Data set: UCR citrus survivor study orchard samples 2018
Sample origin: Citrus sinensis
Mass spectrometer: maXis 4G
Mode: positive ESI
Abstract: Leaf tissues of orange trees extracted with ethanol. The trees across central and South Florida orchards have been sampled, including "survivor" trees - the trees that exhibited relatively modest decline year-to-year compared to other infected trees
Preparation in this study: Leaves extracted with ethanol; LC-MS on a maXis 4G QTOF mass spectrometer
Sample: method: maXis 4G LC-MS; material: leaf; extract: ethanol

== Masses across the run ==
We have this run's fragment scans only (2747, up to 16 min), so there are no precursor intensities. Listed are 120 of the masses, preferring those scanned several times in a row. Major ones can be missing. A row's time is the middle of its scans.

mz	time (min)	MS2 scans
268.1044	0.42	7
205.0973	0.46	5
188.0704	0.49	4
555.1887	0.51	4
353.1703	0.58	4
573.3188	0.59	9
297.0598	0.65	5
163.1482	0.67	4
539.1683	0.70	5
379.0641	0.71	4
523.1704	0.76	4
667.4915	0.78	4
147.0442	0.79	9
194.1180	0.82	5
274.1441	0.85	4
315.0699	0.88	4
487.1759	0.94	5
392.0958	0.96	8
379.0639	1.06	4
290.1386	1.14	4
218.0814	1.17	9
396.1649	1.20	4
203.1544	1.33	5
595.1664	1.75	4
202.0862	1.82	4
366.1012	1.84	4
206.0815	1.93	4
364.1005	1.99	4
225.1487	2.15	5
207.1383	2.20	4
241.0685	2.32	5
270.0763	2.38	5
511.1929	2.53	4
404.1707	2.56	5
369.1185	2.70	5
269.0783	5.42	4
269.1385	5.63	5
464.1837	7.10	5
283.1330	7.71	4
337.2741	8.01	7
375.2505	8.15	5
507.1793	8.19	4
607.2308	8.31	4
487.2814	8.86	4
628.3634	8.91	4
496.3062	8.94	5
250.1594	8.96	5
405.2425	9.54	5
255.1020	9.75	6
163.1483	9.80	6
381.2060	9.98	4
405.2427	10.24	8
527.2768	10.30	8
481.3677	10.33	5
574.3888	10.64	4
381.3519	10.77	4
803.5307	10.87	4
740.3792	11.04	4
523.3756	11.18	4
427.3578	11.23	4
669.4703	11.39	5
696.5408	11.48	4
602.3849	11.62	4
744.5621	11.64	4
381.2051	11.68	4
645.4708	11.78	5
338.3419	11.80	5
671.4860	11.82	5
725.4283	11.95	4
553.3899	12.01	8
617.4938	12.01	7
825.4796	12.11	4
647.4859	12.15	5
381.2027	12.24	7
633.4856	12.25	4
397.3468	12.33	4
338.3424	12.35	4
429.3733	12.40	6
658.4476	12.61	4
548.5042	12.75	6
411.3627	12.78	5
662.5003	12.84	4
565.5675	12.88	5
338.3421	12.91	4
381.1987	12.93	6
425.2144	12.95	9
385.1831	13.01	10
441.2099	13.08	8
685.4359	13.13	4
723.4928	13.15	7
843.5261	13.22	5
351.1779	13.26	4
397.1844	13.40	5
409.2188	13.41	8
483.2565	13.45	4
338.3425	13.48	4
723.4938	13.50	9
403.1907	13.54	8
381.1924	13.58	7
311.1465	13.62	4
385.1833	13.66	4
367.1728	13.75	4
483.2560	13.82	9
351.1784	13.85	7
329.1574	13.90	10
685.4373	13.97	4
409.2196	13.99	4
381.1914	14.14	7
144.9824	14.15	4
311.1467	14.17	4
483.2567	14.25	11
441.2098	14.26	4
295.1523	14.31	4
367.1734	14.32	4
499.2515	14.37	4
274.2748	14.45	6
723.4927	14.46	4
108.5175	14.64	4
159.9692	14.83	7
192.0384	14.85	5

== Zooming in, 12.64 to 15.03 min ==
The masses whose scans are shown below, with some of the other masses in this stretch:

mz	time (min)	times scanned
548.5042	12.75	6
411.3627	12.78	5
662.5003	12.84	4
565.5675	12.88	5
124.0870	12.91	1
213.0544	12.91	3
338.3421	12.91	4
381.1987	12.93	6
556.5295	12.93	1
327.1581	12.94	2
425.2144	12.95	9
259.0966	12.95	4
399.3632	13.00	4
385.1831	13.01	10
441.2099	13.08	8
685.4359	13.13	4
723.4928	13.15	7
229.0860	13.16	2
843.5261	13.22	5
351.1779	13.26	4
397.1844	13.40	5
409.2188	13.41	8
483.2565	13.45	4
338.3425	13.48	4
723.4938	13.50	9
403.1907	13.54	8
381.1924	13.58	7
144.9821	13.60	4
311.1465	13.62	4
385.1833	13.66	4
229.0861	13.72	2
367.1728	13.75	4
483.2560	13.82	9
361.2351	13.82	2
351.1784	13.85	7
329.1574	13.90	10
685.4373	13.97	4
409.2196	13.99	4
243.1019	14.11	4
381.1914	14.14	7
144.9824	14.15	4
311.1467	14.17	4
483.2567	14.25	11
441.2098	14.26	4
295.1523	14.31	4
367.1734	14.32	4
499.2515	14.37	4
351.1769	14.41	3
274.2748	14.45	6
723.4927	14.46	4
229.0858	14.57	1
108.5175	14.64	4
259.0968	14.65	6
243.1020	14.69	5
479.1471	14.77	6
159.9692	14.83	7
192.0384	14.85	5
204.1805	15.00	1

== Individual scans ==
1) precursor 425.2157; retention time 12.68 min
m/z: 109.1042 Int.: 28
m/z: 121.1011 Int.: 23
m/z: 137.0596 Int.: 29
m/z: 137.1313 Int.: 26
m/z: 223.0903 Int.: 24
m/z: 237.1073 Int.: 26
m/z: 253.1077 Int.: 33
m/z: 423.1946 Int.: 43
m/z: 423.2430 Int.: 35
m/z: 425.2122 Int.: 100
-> By mass alone: 121.1011 C9H13+.

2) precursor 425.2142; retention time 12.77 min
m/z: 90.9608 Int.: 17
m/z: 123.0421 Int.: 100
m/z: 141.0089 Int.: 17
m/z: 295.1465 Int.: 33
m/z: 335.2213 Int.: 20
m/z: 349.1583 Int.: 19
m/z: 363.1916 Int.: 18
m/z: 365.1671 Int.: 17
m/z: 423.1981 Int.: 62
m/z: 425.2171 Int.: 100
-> Not annotated.

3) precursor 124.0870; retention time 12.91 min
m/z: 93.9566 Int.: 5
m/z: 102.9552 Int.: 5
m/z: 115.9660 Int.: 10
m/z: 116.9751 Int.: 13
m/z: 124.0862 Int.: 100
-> Likely formula C6H9N3 ([M+H]+, ion C6H10N3+).

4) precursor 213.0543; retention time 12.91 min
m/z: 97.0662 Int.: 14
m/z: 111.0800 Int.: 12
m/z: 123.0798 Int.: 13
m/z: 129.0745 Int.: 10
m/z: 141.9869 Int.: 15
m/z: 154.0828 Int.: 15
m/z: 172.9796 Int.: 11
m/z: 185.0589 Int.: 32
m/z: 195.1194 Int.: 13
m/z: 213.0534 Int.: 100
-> Tentative composition C13H9O3+. This scan alone may not settle the call.

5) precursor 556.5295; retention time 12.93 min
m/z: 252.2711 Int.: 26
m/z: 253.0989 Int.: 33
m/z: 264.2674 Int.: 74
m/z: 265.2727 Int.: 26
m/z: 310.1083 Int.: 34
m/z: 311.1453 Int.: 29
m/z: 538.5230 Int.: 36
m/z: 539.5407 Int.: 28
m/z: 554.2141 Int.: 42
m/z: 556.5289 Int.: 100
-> Composition C34H70NO4+; not identified further. Much of the strong signal is not assigned to this ion.

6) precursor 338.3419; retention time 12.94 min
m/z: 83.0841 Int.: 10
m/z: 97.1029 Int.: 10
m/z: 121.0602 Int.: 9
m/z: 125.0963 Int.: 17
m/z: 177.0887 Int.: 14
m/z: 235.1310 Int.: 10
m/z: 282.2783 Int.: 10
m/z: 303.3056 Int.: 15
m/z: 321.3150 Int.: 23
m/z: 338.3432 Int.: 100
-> Composition C22H44NO+; not identified further.

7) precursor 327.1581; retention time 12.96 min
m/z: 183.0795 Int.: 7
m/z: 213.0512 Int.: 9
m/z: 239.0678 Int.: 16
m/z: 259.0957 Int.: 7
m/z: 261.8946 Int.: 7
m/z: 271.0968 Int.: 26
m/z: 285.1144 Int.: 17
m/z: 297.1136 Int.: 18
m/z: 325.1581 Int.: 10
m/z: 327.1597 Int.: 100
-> Composition C20H23O4+; not identified further. This scan alone may not settle the call.

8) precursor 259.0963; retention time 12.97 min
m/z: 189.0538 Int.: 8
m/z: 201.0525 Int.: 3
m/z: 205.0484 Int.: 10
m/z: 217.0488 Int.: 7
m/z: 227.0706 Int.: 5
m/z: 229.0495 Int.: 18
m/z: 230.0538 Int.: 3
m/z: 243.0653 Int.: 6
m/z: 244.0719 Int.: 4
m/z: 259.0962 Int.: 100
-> Composition C15H15O4+; not identified further. Confidence 1.00.
Annotated peaks:
- 189.0538 C11H9O3+ (loss of C4H6O)
- 205.0484 C11H9O4+ (loss of C4H6)
- 217.0488 C12H9O4+ (loss of C3H6)
- 227.0706 C14H11O3+ (loss of CH4O)
- 229.0495 C13H9O4+ (loss of C2H6)
- 243.0653 C14H11O4+ (loss of CH4)
- 244.0719 C14H12O4+•
- 259.0962 C15H15O4+ (precursor)

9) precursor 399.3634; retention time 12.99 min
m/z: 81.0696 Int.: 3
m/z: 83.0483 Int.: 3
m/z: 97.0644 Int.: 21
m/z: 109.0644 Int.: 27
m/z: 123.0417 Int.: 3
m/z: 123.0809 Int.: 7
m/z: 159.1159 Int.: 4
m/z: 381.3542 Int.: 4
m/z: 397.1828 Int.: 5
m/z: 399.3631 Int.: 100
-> Composition C28H47O+; not identified further. Confidence 0.97. Likely class: Steroids and steroid derivatives.
Annotated peaks:
- 81.0696 C6H9+
- 83.0483 C5H7O+
- 97.0644 C6H9O+
- 109.0644 C7H9O+
- 123.0809 C8H11O+
- 159.1159 C12H15+
- 399.3631 C28H47O+ (precursor)
Structure candidates for C28H46O [M+H]+, most likely first:
- CCC(C)CCCC(C)C1CCC2C3CCC4=CC(=O)CCC4(C)C3CCC12C (0.20)
- campest-4-en-3-one, CC(C)C(C)CCC(C)C1CCC2C3CCC4=CC(=O)CCC4(C)C3CCC12C (0.13)
- CCC(CCCC1CCC2C3CCC4=CC(=O)CCC4(C)C3CCC12C)C(C)C (0.06)
- CC(C)CCCC(C)C1CCC2C3C(C)CC4=CC(=O)CCC4(C)C3CCC12C (0.05)
- CCC(CCCC(C)C)C1CCC2C3CCC4=CC(=O)CCC4(C)C3CCC12C (0.04)
- something else (0.52)

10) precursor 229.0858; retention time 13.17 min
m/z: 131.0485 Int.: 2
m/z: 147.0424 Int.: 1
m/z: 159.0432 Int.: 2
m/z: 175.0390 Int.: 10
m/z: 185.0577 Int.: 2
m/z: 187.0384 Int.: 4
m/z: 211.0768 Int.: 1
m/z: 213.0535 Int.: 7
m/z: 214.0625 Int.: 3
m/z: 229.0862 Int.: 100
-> Likely formula C14H12O3 ([M+H]+, ion C14H13O3+). Confidence 0.96.
Annotated peaks:
- 131.0485 C9H7O+ (loss of C5H6O2)
- 159.0432 C10H7O2+ (loss of C4H6O)
- 175.0390 C10H7O3+ (loss of C4H6)
- 187.0384 C11H7O3+ (loss of C3H6)
- 213.0535 C13H9O3+ (loss of CH4)
- 214.0625 C13H10O3+•
- 229.0862 C14H13O3+ (precursor)
Structure candidates for C14H12O3 [M+H]+, most likely first:
- Seselin, CC1(C)C=Cc2c(ccc3ccc(=O)oc23)O1 (0.19)
- Xanthyletin, CC1(C)C=Cc2cc3ccc(=O)oc3cc2O1 (0.11)
- something else (0.70)

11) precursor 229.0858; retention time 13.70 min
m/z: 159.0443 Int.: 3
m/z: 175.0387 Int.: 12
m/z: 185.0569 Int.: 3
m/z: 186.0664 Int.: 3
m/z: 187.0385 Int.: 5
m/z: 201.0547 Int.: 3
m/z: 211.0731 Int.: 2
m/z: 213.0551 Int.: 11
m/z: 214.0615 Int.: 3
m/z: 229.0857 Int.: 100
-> Composition C14H13O3+; not identified further. Confidence 1.00.
Annotated peaks:
- 159.0443 C10H7O2+ (loss of C4H6O)
- 175.0387 C10H7O3+ (loss of C4H6)
- 187.0385 C11H7O3+ (loss of C3H6)
- 201.0547 C12H9O3+ (loss of C2H4)
- 213.0551 C13H9O3+ (loss of CH4)
- 214.0615 C13H10O3+•
- 229.0857 C14H13O3+ (precursor)

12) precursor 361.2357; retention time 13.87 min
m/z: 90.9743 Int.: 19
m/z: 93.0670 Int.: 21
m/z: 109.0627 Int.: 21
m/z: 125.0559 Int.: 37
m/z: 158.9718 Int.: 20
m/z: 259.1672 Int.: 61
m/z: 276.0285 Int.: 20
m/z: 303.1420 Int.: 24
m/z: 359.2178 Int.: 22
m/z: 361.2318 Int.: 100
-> Unknown.

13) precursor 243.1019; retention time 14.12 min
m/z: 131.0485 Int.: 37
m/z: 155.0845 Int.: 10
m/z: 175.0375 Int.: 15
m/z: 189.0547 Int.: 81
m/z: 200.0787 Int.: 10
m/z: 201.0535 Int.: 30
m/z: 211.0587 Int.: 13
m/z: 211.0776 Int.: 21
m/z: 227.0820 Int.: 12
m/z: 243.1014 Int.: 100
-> Composition C15H15O3+; not identified further. Confidence 1.00. Likely class: Coumarins and derivatives.
Annotated peaks:
- 131.0485 C9H7O+ (loss of C6H8O2)
- 155.0845 C12H11+ (loss of C3H4O3)
- 189.0547 C11H9O3+ (loss of C4H6)
- 201.0535 C12H9O3+ (loss of C3H6)
- 243.1014 C15H15O3+ (precursor)
Structure candidates for C15H16O4 [M+H-H2O]+, most likely first:
- Auraptenol, C=C(C)C(O)Cc1c(OC)ccc2ccc(=O)oc12 (0.14)
- something else (0.86)

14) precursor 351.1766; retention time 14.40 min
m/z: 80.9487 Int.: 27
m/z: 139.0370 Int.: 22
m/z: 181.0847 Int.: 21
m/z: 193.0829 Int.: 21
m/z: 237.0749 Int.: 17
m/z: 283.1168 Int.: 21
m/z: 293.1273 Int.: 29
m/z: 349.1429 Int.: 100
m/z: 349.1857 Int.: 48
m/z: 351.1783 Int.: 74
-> Tentative composition C17H28NaO6+. This scan alone may not settle the call. Much of the strong signal is not assigned to this ion.

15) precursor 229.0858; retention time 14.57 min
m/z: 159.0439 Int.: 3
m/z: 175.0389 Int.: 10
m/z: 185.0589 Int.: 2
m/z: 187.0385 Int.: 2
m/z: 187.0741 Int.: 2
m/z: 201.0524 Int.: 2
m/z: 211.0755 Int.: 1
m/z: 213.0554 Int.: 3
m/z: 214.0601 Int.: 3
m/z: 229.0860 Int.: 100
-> Likely formula C14H12O3 ([M+H]+, ion C14H13O3+). Confidence 0.97.
Annotated peaks:
- 159.0439 C10H7O2+ (loss of C4H6O)
- 175.0389 C10H7O3+ (loss of C4H6)
- 185.0589 C12H9O2+ (loss of C2H4O)
- 187.0385 C11H7O3+ (loss of C3H6)
- 211.0755 C14H11O2+ (loss of H2O)
- 213.0554 C13H9O3+ (loss of CH4)
- 229.0860 C14H13O3+ (precursor)
Structure candidates for C14H12O3 [M+H]+, most likely first:
- Seselin, CC1(C)C=Cc2c(ccc3ccc(=O)oc23)O1 (0.19)
- Xanthyletin, CC1(C)C=Cc2cc3ccc(=O)oc3cc2O1 (0.11)
- something else (0.70)

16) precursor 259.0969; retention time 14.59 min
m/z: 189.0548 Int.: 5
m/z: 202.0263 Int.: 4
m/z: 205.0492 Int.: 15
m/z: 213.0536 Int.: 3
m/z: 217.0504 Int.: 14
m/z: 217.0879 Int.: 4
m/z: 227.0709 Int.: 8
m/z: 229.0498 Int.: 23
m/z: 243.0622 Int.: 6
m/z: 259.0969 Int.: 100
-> Composition C15H15O4+; not identified further. Confidence 1.00.
Annotated peaks:
- 189.0548 C11H9O3+ (loss of C4H6O)
- 202.0263 C11H6O4+•
- 205.0492 C11H9O4+ (loss of C4H6)
- 213.0536 C13H9O3+ (loss of C2H6O)
- 217.0504 C12H9O4+ (loss of C3H6)
- 227.0709 C14H11O3+ (loss of CH4O)
- 229.0498 C13H9O4+ (loss of C2H6)
- 259.0969 C15H15O4+ (precursor)

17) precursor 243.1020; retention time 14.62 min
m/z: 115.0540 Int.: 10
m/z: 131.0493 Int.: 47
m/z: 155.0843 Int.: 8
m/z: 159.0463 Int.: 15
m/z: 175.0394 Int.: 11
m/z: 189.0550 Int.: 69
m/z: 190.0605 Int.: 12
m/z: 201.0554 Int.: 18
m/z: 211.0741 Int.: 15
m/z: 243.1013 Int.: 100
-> Composition C15H15O3+; not identified further. Confidence 1.00. Likely class: Coumarins and derivatives.
Annotated peaks:
- 115.0540 C9H7+ (loss of C6H8O3)
- 131.0493 C9H7O+ (loss of C6H8O2)
- 175.0394 C10H7O3+ (loss of C5H8)
- 189.0550 C11H9O3+ (loss of C4H6)
- 201.0554 C12H9O3+ (loss of C3H6)
- 211.0741 C14H11O2+ (loss of CH4O)
- 243.1013 C15H15O3+ (precursor)

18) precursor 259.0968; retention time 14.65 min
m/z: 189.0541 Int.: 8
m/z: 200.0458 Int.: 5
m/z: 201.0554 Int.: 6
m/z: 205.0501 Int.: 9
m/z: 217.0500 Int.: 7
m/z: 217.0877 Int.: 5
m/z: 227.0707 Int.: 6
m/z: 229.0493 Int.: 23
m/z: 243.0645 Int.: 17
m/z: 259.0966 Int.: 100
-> Composition C15H15O4+; not identified further. Confidence 1.00.
Annotated peaks:
- 189.0541 C11H9O3+ (loss of C4H6O)
- 200.0458 C12H8O3+•
- 201.0554 C12H9O3+ (loss of C3H6O)
- 205.0501 C11H9O4+ (loss of C4H6)
- 217.0500 C12H9O4+ (loss of C3H6)
- 227.0707 C14H11O3+ (loss of CH4O)
- 229.0493 C13H9O4+ (loss of C2H6)
- 243.0645 C14H11O4+ (loss of CH4)
- 259.0966 C15H15O4+ (precursor)

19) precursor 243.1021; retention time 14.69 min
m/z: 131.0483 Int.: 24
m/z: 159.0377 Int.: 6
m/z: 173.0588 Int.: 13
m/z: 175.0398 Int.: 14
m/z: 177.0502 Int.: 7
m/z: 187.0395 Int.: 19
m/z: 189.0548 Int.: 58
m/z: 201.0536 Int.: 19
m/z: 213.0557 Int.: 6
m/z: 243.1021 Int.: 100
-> Composition C15H15O3+; not identified further. Confidence 1.00.
Annotated peaks:
- 131.0483 C9H7O+ (loss of C6H8O2)
- 173.0588 C11H9O2+ (loss of C4H6O)
- 175.0398 C10H7O3+ (loss of C5H8)
- 187.0395 C11H7O3+ (loss of C4H8)
- 189.0548 C11H9O3+ (loss of C4H6)
- 201.0536 C12H9O3+ (loss of C3H6)
- 243.1021 C15H15O3+ (precursor)

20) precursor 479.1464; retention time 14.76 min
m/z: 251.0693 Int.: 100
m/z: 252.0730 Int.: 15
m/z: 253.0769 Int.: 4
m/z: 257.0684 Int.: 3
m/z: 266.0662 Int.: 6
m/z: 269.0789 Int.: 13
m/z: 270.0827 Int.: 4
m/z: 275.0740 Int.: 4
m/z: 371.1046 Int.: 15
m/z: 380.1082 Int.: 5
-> Composition C28H24NaO6+; not identified further. Confidence 0.96.
Annotated peaks:
- 251.0693 C16H11O3+
- 269.0789 C14H14NaO4+

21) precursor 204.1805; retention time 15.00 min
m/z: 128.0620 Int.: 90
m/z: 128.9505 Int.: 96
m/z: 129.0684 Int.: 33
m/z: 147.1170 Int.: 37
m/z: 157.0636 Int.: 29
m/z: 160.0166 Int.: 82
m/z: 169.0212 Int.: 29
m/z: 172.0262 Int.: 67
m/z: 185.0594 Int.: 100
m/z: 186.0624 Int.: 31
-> No confident match or formula.

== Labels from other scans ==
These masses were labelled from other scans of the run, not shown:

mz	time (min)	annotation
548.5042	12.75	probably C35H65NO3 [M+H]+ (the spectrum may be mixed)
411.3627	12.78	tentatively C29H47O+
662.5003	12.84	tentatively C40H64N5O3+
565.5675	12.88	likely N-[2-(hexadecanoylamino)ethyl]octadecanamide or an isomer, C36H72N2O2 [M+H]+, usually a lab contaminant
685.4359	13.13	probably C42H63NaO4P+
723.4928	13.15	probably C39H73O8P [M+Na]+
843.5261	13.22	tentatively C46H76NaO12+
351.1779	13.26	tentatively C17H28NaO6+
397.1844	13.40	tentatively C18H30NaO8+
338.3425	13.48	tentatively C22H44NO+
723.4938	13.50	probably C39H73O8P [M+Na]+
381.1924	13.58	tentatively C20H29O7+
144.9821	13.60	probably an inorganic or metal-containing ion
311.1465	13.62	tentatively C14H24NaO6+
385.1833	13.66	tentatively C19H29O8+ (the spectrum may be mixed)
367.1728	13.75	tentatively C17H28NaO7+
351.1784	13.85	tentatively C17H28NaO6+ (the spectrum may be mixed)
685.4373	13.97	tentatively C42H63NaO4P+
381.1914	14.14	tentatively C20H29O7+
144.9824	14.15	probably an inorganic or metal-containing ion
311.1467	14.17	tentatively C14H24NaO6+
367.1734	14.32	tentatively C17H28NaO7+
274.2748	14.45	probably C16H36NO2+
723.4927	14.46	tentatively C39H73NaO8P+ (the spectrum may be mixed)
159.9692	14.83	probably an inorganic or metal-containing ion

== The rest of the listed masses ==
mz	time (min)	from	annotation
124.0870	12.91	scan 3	probably C6H9N3 [M+H]+
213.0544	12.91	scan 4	tentatively C13H9O3+
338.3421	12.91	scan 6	probably C22H44NO+
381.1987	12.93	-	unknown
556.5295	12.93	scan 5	probably C34H70NO4+ (the spectrum may be mixed)
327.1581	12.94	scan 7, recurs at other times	probably C20H23O4+ (perhaps background, or a peak's tail)
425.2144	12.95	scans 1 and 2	unknown
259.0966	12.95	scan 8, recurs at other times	C15H15O4+ (perhaps background, or a peak's tail)
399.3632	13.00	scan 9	C28H47O+
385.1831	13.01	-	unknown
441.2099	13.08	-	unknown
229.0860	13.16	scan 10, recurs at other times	probably C14H12O3 [M+H]+ (perhaps background, or a peak's tail)
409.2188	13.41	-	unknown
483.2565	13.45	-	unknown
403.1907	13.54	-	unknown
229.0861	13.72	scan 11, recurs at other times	C14H13O3+ (perhaps background, or a peak's tail)
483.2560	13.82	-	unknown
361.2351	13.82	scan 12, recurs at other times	unknown (perhaps background, or a peak's tail)
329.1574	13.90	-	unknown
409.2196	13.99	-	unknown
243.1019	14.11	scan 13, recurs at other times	C15H15O3+ (perhaps background, or a peak's tail)
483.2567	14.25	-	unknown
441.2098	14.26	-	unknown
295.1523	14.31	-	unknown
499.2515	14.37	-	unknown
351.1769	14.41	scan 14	tentatively C17H28NaO6+ (the spectrum may be mixed)
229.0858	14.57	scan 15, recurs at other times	probably C14H12O3 [M+H]+ (perhaps background, or a peak's tail)
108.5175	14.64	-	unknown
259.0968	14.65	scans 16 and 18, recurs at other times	C15H15O4+ (perhaps background, or a peak's tail)
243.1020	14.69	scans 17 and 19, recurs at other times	C15H15O3+ (perhaps background, or a peak's tail)
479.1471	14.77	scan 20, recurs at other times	C28H24NaO6+ (perhaps background, or a peak's tail)
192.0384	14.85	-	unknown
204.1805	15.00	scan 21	unknown